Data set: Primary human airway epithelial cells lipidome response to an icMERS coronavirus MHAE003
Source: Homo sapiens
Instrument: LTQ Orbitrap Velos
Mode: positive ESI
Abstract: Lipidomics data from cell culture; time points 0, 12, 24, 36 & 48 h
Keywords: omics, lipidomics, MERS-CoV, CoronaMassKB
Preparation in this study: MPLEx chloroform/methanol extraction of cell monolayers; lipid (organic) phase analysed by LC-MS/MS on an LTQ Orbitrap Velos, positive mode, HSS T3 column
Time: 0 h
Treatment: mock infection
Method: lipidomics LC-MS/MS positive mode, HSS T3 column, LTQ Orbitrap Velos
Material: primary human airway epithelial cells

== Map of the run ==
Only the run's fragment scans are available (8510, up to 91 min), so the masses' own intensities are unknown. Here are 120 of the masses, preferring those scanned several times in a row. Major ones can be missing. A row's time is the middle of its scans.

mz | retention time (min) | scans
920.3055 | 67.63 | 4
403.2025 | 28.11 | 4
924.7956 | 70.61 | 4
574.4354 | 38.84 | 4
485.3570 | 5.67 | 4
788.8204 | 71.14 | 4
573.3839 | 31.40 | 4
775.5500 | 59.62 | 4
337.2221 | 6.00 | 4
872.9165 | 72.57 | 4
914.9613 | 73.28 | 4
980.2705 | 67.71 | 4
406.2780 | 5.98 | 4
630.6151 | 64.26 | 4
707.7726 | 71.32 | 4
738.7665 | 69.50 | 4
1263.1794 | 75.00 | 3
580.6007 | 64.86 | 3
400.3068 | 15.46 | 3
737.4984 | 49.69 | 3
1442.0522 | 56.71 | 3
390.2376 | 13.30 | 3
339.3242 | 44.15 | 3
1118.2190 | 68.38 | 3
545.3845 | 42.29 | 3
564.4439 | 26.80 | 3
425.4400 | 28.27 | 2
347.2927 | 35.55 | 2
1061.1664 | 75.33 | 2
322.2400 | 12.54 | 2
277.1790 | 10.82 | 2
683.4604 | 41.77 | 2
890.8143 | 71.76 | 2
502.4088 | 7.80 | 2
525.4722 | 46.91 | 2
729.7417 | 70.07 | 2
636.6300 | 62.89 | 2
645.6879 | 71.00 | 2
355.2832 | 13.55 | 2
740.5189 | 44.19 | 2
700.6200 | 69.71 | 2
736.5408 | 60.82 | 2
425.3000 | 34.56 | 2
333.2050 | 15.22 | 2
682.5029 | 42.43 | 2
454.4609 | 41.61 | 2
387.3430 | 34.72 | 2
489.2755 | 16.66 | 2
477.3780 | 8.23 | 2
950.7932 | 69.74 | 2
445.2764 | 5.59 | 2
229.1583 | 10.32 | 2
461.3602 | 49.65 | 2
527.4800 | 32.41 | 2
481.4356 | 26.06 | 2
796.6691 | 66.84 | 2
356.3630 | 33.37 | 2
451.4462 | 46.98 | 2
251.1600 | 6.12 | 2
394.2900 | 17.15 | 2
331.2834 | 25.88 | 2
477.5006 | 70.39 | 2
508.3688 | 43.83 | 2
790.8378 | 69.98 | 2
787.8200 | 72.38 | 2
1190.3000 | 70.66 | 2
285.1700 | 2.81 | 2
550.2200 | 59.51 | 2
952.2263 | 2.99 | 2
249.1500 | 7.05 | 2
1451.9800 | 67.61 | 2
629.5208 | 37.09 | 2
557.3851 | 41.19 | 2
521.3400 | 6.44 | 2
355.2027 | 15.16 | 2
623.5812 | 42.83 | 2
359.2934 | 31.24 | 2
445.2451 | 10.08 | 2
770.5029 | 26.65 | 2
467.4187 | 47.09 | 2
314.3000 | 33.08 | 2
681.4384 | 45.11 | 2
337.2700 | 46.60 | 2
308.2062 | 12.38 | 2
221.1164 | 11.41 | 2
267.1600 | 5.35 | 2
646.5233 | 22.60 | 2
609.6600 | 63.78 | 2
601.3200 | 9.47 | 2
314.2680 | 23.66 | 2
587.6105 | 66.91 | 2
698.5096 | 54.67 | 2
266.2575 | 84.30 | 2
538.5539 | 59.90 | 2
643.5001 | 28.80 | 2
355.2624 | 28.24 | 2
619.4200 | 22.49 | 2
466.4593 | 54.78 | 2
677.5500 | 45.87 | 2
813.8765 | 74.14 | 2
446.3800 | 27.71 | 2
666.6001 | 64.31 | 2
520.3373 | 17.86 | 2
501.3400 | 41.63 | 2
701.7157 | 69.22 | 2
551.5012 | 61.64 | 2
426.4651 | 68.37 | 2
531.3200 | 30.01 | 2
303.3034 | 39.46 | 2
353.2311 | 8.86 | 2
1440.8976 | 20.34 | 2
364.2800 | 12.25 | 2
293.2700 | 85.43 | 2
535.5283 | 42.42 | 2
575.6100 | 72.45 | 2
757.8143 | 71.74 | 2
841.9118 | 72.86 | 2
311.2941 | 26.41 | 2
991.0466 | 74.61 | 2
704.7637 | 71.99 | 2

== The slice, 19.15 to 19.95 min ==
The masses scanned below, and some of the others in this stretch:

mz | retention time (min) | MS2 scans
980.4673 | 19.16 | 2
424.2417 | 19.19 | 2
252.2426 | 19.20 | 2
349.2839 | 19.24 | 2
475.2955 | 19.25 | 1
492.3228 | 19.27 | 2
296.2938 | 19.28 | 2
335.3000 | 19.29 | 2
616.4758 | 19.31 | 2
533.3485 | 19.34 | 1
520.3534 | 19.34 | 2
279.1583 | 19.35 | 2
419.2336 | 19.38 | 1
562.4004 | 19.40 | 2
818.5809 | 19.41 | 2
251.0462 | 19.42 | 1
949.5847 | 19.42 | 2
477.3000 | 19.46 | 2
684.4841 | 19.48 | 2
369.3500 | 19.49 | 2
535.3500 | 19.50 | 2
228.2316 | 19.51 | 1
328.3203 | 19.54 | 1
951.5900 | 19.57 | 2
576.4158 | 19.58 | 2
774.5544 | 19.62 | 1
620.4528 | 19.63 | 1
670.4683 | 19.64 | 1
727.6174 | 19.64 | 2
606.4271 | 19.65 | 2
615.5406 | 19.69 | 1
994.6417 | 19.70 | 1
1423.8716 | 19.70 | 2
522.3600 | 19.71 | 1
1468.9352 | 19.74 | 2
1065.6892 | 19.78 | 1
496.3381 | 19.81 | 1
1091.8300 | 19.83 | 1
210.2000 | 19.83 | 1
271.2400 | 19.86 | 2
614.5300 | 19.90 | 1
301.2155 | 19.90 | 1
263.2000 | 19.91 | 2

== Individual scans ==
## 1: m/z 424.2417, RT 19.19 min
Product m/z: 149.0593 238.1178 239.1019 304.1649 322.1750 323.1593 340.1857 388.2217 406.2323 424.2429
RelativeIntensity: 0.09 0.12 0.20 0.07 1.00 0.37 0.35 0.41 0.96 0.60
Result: Best ion formula, uncertain: C21H34N3O6+.
Peak assignments:
- m/z 424.2429 C21H34N3O6+ precursor
- m/z 406.2323 C21H32N3O5+
- m/z 388.2217 C21H30N3O4+
- m/z 340.1857 C16H26N3O5+
- m/z 323.1593 C16H23N2O5+
- m/z 322.1750 C16H24N3O4+
- m/z 304.1649 C16H22N3O3+
- m/z 239.1019 C11H15N2O4+
- m/z 238.1178 C11H16N3O3+
- m/z 149.0593 C9H9O2+

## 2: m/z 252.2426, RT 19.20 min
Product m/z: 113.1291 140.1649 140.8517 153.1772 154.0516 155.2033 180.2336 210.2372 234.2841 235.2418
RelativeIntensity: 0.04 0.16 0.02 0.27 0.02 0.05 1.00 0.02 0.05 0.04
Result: Composition C15H30N3+; not identified further. A better scan would help confirm this. Much of the strong signal is not assigned to this ion.

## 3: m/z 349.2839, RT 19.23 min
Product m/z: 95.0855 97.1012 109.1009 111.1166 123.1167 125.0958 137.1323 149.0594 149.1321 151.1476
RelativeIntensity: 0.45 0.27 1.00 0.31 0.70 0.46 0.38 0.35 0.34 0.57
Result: Fragments with one fitting formula: 151.1476 C11H19+, 149.1321 C11H17+, 137.1323 C10H17+, 123.1167 C9H15+, 111.1166 C8H15+, 109.1009 C8H13+, 97.1012 C7H13+, 95.0855 C7H11+. Formula candidates: C21H37N2O2+, score 0.43. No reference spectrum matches.

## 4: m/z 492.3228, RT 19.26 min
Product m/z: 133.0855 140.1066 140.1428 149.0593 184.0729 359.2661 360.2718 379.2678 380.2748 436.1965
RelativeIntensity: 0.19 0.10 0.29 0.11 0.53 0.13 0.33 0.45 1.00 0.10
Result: Best ion formula, uncertain: C28H47NO4P+. A better scan would help confirm this.

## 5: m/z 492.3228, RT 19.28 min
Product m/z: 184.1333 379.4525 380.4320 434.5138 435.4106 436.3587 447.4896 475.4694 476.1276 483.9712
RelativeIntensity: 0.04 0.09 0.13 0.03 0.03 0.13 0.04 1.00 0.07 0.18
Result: Best ion formula, uncertain: C28H47NO4P+. A better scan would help confirm this. Much of the strong signal is not assigned to this ion.

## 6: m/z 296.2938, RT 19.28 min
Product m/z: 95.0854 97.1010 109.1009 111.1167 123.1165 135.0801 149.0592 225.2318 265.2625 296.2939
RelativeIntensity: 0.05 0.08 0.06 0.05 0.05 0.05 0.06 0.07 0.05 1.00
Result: Likely formula C19H34O ([M+NH4]+, ion C19H38NO+).

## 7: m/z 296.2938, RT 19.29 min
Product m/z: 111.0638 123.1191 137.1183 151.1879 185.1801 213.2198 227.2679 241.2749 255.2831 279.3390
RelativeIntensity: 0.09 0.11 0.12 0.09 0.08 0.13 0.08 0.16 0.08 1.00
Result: Best ion formula, uncertain: C19H38NO+. Much of the strong signal is not assigned to this ion.

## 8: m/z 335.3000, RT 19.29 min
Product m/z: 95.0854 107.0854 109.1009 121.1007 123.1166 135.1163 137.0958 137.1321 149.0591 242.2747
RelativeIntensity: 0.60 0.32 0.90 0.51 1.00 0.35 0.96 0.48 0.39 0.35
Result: Fragments with one fitting formula: 135.1163 C10H15+, 123.1166 C9H15+, 121.1007 C9H13+, 109.1009 C8H13+, 107.0854 C8H11+, 95.0854 C7H11+. No formula scored well. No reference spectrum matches.

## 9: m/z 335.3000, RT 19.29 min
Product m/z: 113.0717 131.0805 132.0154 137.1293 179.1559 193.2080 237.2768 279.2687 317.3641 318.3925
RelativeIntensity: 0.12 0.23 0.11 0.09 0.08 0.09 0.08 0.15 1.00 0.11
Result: Fragments with one fitting formula: 131.0805 C5H11N2O2+, 113.0717 C5H9N2O+. No formula scored well. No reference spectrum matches.

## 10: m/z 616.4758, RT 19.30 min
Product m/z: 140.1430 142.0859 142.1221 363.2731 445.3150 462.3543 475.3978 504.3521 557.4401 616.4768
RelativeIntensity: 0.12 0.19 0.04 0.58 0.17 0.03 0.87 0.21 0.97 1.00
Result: Fragments with one fitting formula: 140.1430 C9H18N+. Formula candidates: C34H66NO8+, score 0.50. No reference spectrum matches.

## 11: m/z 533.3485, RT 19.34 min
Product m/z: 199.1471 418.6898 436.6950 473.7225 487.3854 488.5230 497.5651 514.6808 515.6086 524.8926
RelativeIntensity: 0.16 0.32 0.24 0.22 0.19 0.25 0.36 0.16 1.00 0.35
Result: Best ion formula, uncertain: C30H50N2O4P+. Another ion of the same compound would help confirm this.

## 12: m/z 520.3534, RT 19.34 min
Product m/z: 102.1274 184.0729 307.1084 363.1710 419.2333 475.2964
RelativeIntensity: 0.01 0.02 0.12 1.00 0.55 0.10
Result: Tentatively bis(2,4-ditert-butylphenyl) ethyl phosphate, CCOP(=O)(Oc1ccc(C(C)(C)C)cc1C(C)(C)C)Oc1ccc(C(C)(C)C)cc1C(C)(C)C (C30H47O4P, [M+NH4]+).
Possible structures for C30H47O4P [M+NH4]+ (probability):
- bis(2,4-ditert-butylphenyl) ethyl phosphate, CCOP(=O)(Oc1ccc(C(C)(C)C)cc1C(C)(C)C)Oc1ccc(C(C)(C)C)cc1C(C)(C)C, p=0.63
- other, p=0.37
Peak assignments:
- m/z 475.2964 C28H44O4P+
- m/z 419.2333 C24H36O4P+
- m/z 363.1710 C20H28O4P+
- m/z 307.1084 C16H20O4P+

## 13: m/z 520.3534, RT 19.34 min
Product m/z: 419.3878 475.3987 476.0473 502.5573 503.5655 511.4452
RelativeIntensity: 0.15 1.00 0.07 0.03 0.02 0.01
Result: Best ion formula, uncertain: C30H51NO4P+. A better scan would help confirm this. Much of the strong signal is not assigned to this ion.

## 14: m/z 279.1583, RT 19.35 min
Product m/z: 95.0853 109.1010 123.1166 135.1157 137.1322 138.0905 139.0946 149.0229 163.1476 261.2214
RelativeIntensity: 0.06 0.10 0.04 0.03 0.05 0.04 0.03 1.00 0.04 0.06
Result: Likely formula C16H22O4 ([M+H]+, ion C16H23O4+). Class: Benzene and substituted derivatives.
Peak assignments:
- m/z 149.0229 C8H5O3+
- m/z 137.1322 C10H17+
- m/z 123.1166 C9H15+
- m/z 109.1010 C8H13+
- m/z 95.0853 C7H11+

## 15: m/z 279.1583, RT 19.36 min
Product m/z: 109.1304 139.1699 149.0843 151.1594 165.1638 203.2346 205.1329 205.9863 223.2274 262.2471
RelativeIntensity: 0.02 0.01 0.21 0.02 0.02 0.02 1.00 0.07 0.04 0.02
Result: Composition C16H23O4+; not identified further. A better scan would help confirm this. Much of the strong signal is not assigned to this ion.

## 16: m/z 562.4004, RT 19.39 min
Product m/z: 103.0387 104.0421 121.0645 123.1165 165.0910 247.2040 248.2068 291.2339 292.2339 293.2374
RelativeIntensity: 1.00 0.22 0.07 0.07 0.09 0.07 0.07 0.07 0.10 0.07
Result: Fragments with one fitting formula: 123.1165 C9H15+, 103.0387 C4H7O3+. No formula scored well. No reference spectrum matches.

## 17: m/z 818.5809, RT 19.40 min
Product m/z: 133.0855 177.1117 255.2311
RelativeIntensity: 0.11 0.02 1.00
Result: [M+NH4]+ of C40H80O15; probably CCCCCCCCCCCCCC(=O)OCCOCCOCCOCCOCCOCCOCCOCCOCCOCCOCCOCCOCCO or a near isomer.
Peak assignments:
- m/z 255.2311 C16H31O2+
- m/z 133.0855 C6H13O3+

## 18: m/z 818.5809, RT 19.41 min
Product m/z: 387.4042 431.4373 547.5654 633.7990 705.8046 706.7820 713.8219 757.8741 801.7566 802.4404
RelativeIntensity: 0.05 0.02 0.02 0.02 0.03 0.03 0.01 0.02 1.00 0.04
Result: Composition C40H84NO15+; not identified further. A better scan would help confirm this. Much of the strong signal is not assigned to this ion.

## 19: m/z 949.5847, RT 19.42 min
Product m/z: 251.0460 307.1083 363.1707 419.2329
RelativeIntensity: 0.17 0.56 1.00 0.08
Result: Best ion formula, uncertain: C56H87O8P2+.
Peak assignments:
- m/z 251.0460 C12H12O4P+

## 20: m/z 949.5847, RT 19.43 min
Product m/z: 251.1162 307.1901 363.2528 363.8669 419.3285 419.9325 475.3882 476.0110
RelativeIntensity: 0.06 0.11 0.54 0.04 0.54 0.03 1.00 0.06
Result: Best ion formula, uncertain: C56H87O8P2+. A better scan would help confirm this.
Possible structures for C28H43O4P [2M+H]+ (probability):
- bis(2,4-ditert-butylphenyl) hydrogen phosphate, CC(C)(C)c1ccc(OP(=O)(O)Oc2ccc(C(C)(C)C)cc2C(C)(C)C)c(C(C)(C)C)c1, p=0.29
- bis(2,6-ditert-butylphenyl) hydrogen phosphate, CC(C)(C)c1cccc(C(C)(C)C)c1OP(=O)(O)Oc1c(C(C)(C)C)cccc1C(C)(C)C, p=0.03
- other, p=0.68
Peak assignments:
- m/z 475.3882 C27H56O4P+
- m/z 363.2528 C22H35O4+
- m/z 307.1901 C18H27O4+

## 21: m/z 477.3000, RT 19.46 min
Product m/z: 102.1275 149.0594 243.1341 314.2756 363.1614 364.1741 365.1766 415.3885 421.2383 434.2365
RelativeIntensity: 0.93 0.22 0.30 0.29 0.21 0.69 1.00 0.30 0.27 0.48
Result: Precursor loses C4H8 to 421.2383. Fragments with one fitting formula: 102.1275 C6H16N+. No formula scored well. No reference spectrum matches.

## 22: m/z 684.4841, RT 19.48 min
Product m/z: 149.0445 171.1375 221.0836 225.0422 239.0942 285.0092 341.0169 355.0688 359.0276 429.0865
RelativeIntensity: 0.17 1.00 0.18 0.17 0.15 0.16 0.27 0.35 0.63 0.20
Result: Reads as siloxane background ion.

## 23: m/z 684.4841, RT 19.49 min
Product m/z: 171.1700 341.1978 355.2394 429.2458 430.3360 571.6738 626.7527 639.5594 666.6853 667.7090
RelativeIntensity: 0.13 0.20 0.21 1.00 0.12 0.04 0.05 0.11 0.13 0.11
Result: Reads as siloxane background ion. A better scan would help confirm this.

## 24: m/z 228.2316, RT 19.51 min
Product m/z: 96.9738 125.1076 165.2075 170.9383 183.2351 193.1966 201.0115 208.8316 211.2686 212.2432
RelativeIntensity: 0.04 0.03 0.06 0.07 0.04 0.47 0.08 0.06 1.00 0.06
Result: Best ion formula, uncertain: C14H30NO+. Much of the strong signal is not assigned to this ion.

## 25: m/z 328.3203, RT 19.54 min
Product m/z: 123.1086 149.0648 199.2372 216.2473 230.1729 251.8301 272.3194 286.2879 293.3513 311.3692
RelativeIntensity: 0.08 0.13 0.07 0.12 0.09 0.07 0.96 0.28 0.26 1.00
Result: Best ion formula, uncertain: C20H42NO2+. Much of the strong signal is not assigned to this ion.

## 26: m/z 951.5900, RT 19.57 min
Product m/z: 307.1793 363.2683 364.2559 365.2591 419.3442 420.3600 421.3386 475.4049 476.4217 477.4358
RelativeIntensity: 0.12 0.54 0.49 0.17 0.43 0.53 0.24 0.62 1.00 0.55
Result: Best ion formula, uncertain: C56H87O8P2+. What was isolated is the M+2 isotope of that ion.

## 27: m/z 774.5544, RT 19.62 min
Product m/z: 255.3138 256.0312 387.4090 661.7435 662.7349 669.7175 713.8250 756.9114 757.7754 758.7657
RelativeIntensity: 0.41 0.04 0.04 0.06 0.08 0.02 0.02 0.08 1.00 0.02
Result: Composition C38H80NO14+; not identified further. A better scan would help confirm this. Much of the strong signal is not assigned to this ion.

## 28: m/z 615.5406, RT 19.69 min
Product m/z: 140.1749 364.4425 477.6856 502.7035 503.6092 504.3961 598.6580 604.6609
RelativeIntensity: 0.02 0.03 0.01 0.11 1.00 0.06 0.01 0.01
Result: Reads as inorganic or metal-containing ion. A better scan would help confirm this.

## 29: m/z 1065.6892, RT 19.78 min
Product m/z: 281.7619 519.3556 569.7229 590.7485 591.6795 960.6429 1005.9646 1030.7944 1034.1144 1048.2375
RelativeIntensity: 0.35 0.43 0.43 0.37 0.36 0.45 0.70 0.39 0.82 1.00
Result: Best ion formula, uncertain: C52H104N2NaO14P2+. Another ion of the same compound would help confirm this. Much of the strong signal is not assigned to this ion.

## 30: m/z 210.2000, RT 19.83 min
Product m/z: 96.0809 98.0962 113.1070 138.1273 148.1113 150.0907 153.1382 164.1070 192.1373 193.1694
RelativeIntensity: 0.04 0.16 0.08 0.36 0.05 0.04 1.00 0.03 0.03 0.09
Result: No formula scored well. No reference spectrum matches.

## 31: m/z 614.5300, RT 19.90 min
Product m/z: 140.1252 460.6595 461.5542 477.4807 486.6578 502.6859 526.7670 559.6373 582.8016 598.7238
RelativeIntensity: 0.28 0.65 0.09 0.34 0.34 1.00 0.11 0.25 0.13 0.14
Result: Reads as inorganic or metal-containing ion. A better scan would help confirm this.

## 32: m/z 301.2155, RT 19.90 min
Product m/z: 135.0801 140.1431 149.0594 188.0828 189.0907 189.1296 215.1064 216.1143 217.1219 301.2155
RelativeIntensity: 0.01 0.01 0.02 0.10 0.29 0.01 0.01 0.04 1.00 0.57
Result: Likely formula C20H28O2 ([M+H]+, ion C20H29O2+).
Peak assignments:
- m/z 301.2155 C20H29O2+ precursor
- m/z 217.1219 C14H17O2+
- m/z 189.0907 C12H13O2+

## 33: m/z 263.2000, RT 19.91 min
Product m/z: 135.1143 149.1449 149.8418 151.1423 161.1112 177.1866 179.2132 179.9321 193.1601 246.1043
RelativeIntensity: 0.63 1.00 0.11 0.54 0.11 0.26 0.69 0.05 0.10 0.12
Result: Composition C17H27O2+; not identified further. A better scan would help confirm this. Much of the strong signal is not assigned to this ion.

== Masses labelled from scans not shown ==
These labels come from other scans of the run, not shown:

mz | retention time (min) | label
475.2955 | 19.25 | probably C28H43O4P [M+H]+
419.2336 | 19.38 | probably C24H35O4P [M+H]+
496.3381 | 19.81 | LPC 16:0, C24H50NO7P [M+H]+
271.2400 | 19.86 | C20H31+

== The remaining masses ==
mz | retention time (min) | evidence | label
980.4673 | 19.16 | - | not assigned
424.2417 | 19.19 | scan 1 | tentatively C21H34N3O6+
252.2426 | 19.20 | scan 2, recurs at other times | probably C15H30N3+ (the spectrum may be mixed) (perhaps background, or a peak's tail)
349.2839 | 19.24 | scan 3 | not assigned
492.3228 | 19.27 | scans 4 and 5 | tentatively C28H47NO4P+
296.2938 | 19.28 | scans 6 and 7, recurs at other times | probably C19H34O [M+NH4]+ (perhaps background, or a peak's tail)
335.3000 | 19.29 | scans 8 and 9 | not assigned
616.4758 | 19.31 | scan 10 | not assigned
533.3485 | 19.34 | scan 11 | tentatively C30H50N2O4P+
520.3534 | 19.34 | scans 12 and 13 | tentatively bis(2,4-ditert-butylphenyl) ethyl phosphate, C30H47O4P [M+NH4]+, usually a lab contaminant
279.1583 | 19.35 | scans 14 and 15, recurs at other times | probably C16H22O4 [M+H]+ (perhaps background, or a peak's tail)
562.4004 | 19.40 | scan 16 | not assigned
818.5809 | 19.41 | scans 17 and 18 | likely CCCCCCCCCCCCCC(=O)OCCOCCOCCOCCOCCOCCOCCOCCOCCOCCOCCOCCOCCO or an isomer, C40H80O15 [M+NH4]+, usually a lab contaminant
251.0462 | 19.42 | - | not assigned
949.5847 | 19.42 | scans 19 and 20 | tentatively C56H87O8P2+
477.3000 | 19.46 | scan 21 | not assigned
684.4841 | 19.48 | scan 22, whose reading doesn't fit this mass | not assigned
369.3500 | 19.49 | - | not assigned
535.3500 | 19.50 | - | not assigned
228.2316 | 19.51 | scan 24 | tentatively C14H30NO+ (the spectrum may be mixed)
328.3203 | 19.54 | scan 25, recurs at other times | tentatively C20H42NO2+ (the spectrum may be mixed) (perhaps background, or a peak's tail)
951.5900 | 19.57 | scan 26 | perhaps an isotope peak of C56H87O8P2+
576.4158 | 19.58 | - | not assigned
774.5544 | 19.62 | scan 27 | probably C38H80NO14+ (the spectrum may be mixed)
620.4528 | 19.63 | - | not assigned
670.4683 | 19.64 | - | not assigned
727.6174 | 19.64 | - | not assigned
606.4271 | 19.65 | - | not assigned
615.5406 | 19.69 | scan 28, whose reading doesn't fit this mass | not assigned
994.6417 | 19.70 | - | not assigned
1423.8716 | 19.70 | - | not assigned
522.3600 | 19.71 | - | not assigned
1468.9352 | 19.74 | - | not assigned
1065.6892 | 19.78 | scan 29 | tentatively C52H104N2NaO14P2+ (the spectrum may be mixed)
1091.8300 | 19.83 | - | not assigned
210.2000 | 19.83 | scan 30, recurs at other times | not assigned (perhaps background, or a peak's tail)
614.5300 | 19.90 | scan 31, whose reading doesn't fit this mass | not assigned
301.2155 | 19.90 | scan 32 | probably C20H28O2 [M+H]+
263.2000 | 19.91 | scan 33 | probably C17H27O2+ (the spectrum may be mixed)